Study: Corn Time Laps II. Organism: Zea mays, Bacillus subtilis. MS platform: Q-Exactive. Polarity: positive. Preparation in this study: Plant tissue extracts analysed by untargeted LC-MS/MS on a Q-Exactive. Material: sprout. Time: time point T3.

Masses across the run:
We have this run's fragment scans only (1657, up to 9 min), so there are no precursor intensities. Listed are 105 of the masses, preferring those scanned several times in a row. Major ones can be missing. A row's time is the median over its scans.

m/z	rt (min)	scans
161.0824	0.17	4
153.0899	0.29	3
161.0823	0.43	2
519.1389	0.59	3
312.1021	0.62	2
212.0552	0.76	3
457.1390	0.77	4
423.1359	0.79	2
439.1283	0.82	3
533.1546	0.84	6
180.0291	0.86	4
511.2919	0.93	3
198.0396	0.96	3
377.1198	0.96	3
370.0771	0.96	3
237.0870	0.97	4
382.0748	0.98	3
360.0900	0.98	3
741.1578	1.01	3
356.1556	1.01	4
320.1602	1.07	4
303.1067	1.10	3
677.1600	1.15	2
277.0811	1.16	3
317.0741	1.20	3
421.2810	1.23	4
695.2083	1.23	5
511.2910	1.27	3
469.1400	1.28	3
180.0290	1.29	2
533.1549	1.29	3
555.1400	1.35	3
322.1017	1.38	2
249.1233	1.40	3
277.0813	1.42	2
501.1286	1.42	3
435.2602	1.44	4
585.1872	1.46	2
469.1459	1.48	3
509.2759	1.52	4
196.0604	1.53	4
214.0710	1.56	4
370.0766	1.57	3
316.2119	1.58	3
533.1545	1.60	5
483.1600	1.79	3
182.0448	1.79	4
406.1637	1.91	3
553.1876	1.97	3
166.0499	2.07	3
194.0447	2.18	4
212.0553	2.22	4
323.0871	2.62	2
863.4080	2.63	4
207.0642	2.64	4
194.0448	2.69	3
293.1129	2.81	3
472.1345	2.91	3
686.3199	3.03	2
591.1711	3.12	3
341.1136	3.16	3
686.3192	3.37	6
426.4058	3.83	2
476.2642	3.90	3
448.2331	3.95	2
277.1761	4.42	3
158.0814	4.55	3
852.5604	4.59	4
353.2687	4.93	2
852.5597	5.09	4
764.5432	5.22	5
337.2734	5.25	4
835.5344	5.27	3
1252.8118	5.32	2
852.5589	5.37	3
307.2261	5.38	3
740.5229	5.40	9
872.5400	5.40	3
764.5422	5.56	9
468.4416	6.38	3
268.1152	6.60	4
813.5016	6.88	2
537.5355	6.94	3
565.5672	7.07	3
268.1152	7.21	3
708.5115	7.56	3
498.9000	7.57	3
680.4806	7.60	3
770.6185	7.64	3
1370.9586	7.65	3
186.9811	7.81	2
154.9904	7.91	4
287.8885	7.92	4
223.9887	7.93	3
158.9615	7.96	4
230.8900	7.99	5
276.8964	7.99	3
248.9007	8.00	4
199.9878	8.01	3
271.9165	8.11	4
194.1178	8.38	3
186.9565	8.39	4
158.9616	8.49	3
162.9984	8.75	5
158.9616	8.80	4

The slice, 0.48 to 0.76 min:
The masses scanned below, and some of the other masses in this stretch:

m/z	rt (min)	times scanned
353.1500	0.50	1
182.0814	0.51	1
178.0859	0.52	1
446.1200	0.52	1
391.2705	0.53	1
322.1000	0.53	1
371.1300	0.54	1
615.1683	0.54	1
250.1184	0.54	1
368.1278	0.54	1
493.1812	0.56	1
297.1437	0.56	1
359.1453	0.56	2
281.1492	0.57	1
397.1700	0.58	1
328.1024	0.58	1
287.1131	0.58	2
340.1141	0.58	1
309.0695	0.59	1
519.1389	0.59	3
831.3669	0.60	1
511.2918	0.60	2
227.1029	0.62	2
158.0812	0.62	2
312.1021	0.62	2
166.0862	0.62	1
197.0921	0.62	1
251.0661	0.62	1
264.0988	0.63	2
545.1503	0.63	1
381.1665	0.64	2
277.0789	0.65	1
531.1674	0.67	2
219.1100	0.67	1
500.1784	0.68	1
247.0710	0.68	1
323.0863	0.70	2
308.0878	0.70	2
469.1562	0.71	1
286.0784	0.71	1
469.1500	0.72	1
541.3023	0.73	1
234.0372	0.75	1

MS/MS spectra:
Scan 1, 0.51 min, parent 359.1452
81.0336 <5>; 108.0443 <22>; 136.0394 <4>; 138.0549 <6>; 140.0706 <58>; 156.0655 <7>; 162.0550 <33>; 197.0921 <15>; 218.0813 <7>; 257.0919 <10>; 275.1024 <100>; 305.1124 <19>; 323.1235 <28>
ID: Ion C15H23N2O8+, likely [M+H]+ of C15H22N2O8; structure open.
Assigned peaks: 81.0336 = C5H5O+; 108.0443 = C6H6NO+; 136.0394 = C7H6NO2+; 138.0549 = C7H8NO2+; 140.0706 = C7H10NO2+; 156.0655 = C7H10NO3+; 162.0550 = C9H8NO2+; 197.0921 = C9H13N2O3+; 218.0813 = C12H12NO3+; 257.0919 = C14H13N2O3+; 275.1024 = C14H15N2O4+; 305.1124 = C15H17N2O5+ (loss of 3 H2O); 323.1235 = C15H19N2O6+ (loss of 2 H2O)

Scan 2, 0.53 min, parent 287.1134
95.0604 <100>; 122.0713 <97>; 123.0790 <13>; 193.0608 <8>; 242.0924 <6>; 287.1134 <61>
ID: Tentative composition C14H15N4O3+.
Assigned peaks: 95.0604 = C5H7N2+; 122.0713 = C6H8N3+; 123.0790 = C6H9N3+•; 193.0608 = C9H9N2O3+ (loss of C5H6N2); 242.0924 = C13H12N3O2+ (loss of CH3NO); 287.1134 = precursor

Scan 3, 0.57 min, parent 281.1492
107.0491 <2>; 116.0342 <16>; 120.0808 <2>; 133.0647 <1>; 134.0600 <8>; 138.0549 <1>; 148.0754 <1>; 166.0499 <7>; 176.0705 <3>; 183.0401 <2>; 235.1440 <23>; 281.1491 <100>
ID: Ion C14H21N2O4+, likely [M+H]+ of C14H20N2O4; structure open.
Assigned peaks: 107.0491 = C7H7O+; 116.0342 = C4H6NO3+; 120.0808 = C8H10N+; 133.0647 = C9H9O+; 134.0600 = C8H8NO+; 138.0549 = C7H8NO2+; 148.0754 = C9H10NO+; 166.0499 = C8H8NO3+; 176.0705 = C10H10NO2+; 183.0401 = C7H7N2O4+ (loss of C7H14); 235.1440 = C13H19N2O2+ (loss of CH2O2); 281.1491 = precursor

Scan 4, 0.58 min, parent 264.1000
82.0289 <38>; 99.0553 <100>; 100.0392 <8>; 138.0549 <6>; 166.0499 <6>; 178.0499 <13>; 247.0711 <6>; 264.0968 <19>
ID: Small ions: 138.0549 C7H8NO2+, 100.0392 C4H6NO2+, 99.0553 C4H7N2O+, 82.0289 C4H4NO+. Tentative formulas, best first: C9H18N3O4S+, score 0.40. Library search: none.

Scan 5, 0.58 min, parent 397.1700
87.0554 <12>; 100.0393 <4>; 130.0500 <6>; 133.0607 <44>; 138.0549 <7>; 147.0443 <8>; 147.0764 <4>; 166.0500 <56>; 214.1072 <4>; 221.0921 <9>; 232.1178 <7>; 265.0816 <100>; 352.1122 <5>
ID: Ion C15H26N4NaO7+, likely [M+Na]+ of C15H26N4O7; structure open. This ion alone may not settle the call.
Assigned peaks: 87.0554 = C3H7N2O+; 100.0393 = C4H6NO2+; 130.0500 = C5H8NO3+; 133.0607 = C4H9N2O3+; 138.0549 = C7H8NO2+; 147.0443 = C9H7O2+; 147.0764 = C5H11N2O3+; 166.0500 = C8H8NO3+; 214.1072 = C10H16NO4+; 221.0921 = C11H13N2O3+; 232.1178 = C10H18NO5+; 265.0816 = C12H13N2O5+; 352.1122 = C13H19N3NaO7+ (loss of C2H7N)

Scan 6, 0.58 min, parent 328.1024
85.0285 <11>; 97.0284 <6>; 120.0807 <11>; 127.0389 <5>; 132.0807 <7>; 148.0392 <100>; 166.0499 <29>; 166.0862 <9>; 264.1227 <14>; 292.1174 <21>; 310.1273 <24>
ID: Ion C14H18NO8+, likely [M+H]+ of C14H17NO8; structure open.
Assigned peaks: 85.0285 = C4H5O2+; 97.0284 = C5H5O2+; 120.0807 = C8H10N+; 127.0389 = C6H7O3+; 132.0807 = C9H10N+; 148.0392 = C8H6NO2+; 166.0499 = C8H8NO3+; 166.0862 = C9H12NO2+

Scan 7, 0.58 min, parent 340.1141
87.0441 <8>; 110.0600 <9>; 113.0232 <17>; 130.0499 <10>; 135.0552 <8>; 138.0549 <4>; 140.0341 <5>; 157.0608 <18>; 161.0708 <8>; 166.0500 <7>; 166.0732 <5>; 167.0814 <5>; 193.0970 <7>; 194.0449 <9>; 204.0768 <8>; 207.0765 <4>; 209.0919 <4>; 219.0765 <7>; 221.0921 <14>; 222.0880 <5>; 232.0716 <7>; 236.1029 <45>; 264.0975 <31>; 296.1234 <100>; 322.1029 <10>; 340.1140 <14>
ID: Tentative composition C14H18N3O7+. This scan alone may not settle the call.
Assigned peaks: 87.0441 = C4H7O2+; 110.0600 = C6H8NO+; 113.0232 = C5H5O3+; 130.0499 = C5H8NO3+; 135.0552 = C7H7N2O+; 138.0549 = C7H8NO2+; 140.0341 = C6H6NO3+; 157.0608 = C6H9N2O3+; 161.0708 = C9H9N2O+; 166.0500 = C8H8NO3+; 167.0814 = C8H11N2O2+; 193.0970 = C10H13N2O2+; 194.0449 = C9H8NO4+; 204.0768 = C10H10N3O2+; 207.0765 = C10H11N2O3+; 209.0919 = C10H13N2O3+; 219.0765 = C11H11N2O3+; 221.0921 = C11H13N2O3+; 222.0880 = C10H12N3O3+; 232.0716 = C11H10N3O3+; 236.1029 = C11H14N3O3+; 264.0975 = C12H14N3O4+ (loss of C2H4O3); 296.1234 = C13H18N3O5+ (loss of CO2); 322.1029 = C14H16N3O6+ (loss of H2O); 340.1140 = precursor

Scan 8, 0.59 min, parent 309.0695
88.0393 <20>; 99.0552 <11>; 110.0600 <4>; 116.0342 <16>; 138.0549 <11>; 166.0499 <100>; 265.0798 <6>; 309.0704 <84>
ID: Small ions: 138.0549 C7H8NO2+, 116.0342 C4H6NO3+, 99.0552 C4H7N2O+, 88.0393 C3H6NO2+. Tentative formulas, best first: C11H14N2NaO7+, score 0.41. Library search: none.

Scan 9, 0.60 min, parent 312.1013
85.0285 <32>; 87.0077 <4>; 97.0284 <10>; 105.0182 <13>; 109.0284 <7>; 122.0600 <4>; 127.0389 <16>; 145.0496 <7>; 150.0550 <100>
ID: Tentative formulas, best first: C13H18N3O4S+, score 0.69. If right, neutral C13H17N3O4S, [M+H]+. Assuming C13H18N3O4S+: assigned product ions: 150.0550 C8H8NO2+, 145.0496 C6H9O4+, 127.0389 C6H7O3+, 122.0600 C7H8NO+, 109.0284 C6H5O2+, 105.0182 C3H5O4+, 97.0284 C5H5O2+, 87.0077 C3H3O3+, 85.0285 C4H5O2+. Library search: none.

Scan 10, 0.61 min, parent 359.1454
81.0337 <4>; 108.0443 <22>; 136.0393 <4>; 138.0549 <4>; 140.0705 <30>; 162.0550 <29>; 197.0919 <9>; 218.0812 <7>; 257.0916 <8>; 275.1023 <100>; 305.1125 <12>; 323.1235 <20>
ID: Ion C15H23N2O8+, likely [M+H]+ of C15H22N2O8; structure open.
Assigned peaks: 81.0337 = C5H5O+; 108.0443 = C6H6NO+; 136.0393 = C7H6NO2+; 138.0549 = C7H8NO2+; 140.0705 = C7H10NO2+; 162.0550 = C9H8NO2+; 197.0919 = C9H13N2O3+; 218.0812 = C12H12NO3+; 257.0916 = C14H13N2O3+; 275.1023 = C14H15N2O4+; 305.1125 = C15H17N2O5+ (loss of 3 H2O); 323.1235 = C15H19N2O6+ (loss of 2 H2O)

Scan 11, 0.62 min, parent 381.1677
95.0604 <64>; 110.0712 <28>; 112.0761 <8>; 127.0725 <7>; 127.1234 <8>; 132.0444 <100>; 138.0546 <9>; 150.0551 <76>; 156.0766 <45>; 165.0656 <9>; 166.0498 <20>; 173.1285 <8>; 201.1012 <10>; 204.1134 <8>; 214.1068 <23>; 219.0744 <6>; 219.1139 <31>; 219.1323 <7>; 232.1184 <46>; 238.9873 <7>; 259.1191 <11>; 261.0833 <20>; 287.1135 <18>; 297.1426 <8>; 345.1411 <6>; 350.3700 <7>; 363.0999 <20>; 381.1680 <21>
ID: Neutral losses: C6H10O5 to 219.1139. Small ions: 173.1285 C8H17N2O2+, 156.0766 C6H10N3O2+, 127.1234 C7H15N2+, 112.0761 C6H10NO+, 110.0712 C5H8N3+, 95.0604 C5H7N2+. Possible markers: 110.0712 (histidine immonium). No formula scored well. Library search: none.

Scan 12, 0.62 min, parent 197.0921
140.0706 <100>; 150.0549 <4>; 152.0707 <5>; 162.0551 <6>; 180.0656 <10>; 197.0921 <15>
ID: Composition C9H13N2O3+; not identified further.
Assigned peaks: 140.0706 = C7H10NO2+ (loss of C2H3NO); 150.0549 = C8H8NO2+ (loss of CH5NO); 152.0707 = C8H10NO2+ (loss of CH3NO); 162.0551 = C9H8NO2+ (loss of H2O + NH3); 180.0656 = C9H10NO3+ (loss of NH3); 197.0921 = precursor

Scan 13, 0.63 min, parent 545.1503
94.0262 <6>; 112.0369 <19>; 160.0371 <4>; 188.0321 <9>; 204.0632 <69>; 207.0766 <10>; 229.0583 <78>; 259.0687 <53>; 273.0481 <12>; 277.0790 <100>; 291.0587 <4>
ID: Tentative formulas, best first: C20H31N2NaO12P+, score 0.14. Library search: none.

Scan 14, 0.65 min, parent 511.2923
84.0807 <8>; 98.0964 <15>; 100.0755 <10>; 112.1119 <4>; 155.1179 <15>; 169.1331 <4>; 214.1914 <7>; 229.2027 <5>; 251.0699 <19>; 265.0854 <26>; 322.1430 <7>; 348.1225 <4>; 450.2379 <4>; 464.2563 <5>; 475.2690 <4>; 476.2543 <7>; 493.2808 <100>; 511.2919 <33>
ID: Ion C28H39N4O5+, likely [M+H]+ of C28H38N4O5; structure open.
Assigned peaks: 84.0807 = C5H10N+; 98.0964 = C6H12N+; 100.0755 = C5H10NO+; 112.1119 = C7H14N+; 155.1179 = C8H15N2O+; 169.1331 = C9H17N2O+; 214.1914 = C11H24N3O+; 229.2027 = C11H25N4O+; 251.0699 = C16H11O3+; 265.0854 = C17H13O3+; 322.1430 = C20H20NO3+; 450.2379 = C26H32N3O4+ (loss of C2H7NO); 464.2563 = C27H34N3O4+ (loss of CH5NO); 475.2690 = C28H35N4O3+ (loss of 2 H2O); 476.2543 = C28H34N3O4+ (loss of H2O + NH3); 493.2808 = C28H37N4O4+ (loss of H2O); 511.2919 = precursor

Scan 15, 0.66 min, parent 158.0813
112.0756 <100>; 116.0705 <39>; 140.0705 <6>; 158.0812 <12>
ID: N-acetylproline, CC(=O)N1CCCC1C(=O)O; C7H11NO3, [M+H]+. No standard was run. Likely class: Carboxylic acids and derivatives.
Assigned peaks: 112.0756 = C6H10NO+ (loss of CH2O2); 116.0705 = C5H10NO2+ (loss of C2H2O); 140.0705 = C7H10NO2+ (loss of H2O); 158.0812 = precursor
Candidates for C7H11NO3 [M+H]+, with the chance of each: N-acetylproline, CC(=O)N1CCCC1C(=O)O (0.92); not listed (0.08)

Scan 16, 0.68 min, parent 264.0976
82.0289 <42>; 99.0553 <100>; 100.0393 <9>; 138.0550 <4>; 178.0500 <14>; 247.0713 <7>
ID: Composition C12H14N3O4+; not identified further. Likely class: Carboxylic acids and derivatives.
Assigned peaks: 82.0289 = C4H4NO+; 99.0553 = C4H7N2O+; 100.0393 = C4H6NO2+; 138.0550 = C7H8NO2+; 178.0500 = C9H8NO3+ (loss of C3H6N2O); 247.0713 = C12H11N2O4+ (loss of NH3)

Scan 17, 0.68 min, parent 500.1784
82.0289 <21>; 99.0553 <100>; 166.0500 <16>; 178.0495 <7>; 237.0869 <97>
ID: Small ions: 99.0553 C4H7N2O+, 82.0289 C4H4NO+. No formula scored well. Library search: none.

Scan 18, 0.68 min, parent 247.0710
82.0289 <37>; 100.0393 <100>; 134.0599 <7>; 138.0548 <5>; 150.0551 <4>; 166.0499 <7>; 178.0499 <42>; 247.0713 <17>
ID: Tentative composition C12H11N2O4+.
Assigned peaks: 82.0289 = C4H4NO+; 100.0393 = C4H6NO2+; 134.0599 = C8H8NO+; 138.0548 = C7H8NO2+; 150.0551 = C8H8NO2+ (loss of C4H3NO2); 166.0499 = C8H8NO3+ (loss of C4H3NO); 178.0499 = C9H8NO3+ (loss of C3H3NO); 247.0713 = precursor

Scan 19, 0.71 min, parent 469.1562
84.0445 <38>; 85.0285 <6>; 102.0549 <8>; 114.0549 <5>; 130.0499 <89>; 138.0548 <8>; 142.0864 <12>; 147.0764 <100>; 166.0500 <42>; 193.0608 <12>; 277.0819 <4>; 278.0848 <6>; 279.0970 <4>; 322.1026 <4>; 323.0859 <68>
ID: Tentative composition C19H25N4O10+. Likely class: Carboxylic acids and derivatives.
Assigned peaks: 84.0445 = C4H6NO+; 85.0285 = C4H5O2+; 102.0549 = C4H8NO2+; 114.0549 = C5H8NO2+; 130.0499 = C5H8NO3+; 138.0548 = C7H8NO2+; 142.0864 = C7H12NO2+; 147.0764 = C5H11N2O3+; 166.0500 = C8H8NO3+; 193.0608 = C9H9N2O3+; 277.0819 = C13H13N2O5+; 279.0970 = C13H15N2O5+; 322.1026 = C14H16N3O6+; 323.0859 = C14H15N2O7+

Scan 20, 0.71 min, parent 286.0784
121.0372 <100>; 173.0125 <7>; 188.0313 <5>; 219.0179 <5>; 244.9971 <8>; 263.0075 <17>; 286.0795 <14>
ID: Tentative composition C12H13N3NaO4+. This ion alone may not settle the call.
Assigned peaks: 121.0372 = C4H6N2NaO+; 188.0313 = C8H7NNaO3+ (loss of C4H6N2O); 286.0795 = precursor

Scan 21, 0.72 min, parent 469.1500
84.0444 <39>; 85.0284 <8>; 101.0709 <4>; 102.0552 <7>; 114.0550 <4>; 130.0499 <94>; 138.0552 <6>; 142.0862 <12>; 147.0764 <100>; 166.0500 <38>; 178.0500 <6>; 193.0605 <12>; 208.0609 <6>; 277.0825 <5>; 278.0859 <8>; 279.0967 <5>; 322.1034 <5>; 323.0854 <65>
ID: Small ions: 147.0764 C5H11N2O3+, 142.0862 C7H12NO2+, 138.0552 C7H8NO2+, 130.0499 C5H8NO3+, 102.0552 C4H8NO2+, 85.0284 C4H5O2+, 84.0444 C4H6NO+. Possible markers: 84.0444 (glutamate or glutamine fragment). Tentative formulas, best first: C18H25N6O7S+, score 0.10. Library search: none.

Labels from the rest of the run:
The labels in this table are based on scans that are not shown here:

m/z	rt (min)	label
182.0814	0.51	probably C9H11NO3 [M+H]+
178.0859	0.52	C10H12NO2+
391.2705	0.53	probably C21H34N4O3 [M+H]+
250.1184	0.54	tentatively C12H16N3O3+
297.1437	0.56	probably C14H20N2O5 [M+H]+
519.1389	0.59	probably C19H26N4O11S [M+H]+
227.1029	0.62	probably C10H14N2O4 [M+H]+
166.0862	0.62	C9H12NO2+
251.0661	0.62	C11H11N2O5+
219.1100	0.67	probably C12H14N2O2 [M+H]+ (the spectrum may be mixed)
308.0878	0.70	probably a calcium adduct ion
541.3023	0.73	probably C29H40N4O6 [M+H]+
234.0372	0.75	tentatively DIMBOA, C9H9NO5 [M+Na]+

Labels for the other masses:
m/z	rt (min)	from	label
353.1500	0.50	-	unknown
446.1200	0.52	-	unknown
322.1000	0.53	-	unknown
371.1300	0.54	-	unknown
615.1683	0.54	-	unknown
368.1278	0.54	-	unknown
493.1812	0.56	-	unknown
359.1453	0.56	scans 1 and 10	probably C15H22N2O8 [M+H]+
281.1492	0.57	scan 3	probably C14H20N2O4 [M+H]+
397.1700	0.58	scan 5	probably C15H26N4O7 [M+Na]+
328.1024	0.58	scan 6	probably C14H17NO8 [M+H]+
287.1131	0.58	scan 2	tentatively C14H15N4O3+
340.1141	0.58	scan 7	tentatively C14H18N3O7+
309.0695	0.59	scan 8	unknown
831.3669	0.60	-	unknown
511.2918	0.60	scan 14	probably C28H38N4O5 [M+H]+
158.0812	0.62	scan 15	N-acetylproline, C7H11NO3 [M+H]+
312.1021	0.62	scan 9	unknown
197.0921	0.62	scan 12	C9H13N2O3+
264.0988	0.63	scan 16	C12H14N3O4+
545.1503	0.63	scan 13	unknown
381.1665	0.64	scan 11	unknown
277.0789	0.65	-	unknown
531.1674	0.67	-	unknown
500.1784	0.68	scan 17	unknown
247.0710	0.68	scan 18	tentatively C12H11N2O4+
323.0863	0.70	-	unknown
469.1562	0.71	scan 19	tentatively C19H25N4O10+
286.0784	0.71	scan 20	tentatively C12H13N3NaO4+
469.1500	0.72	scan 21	unknown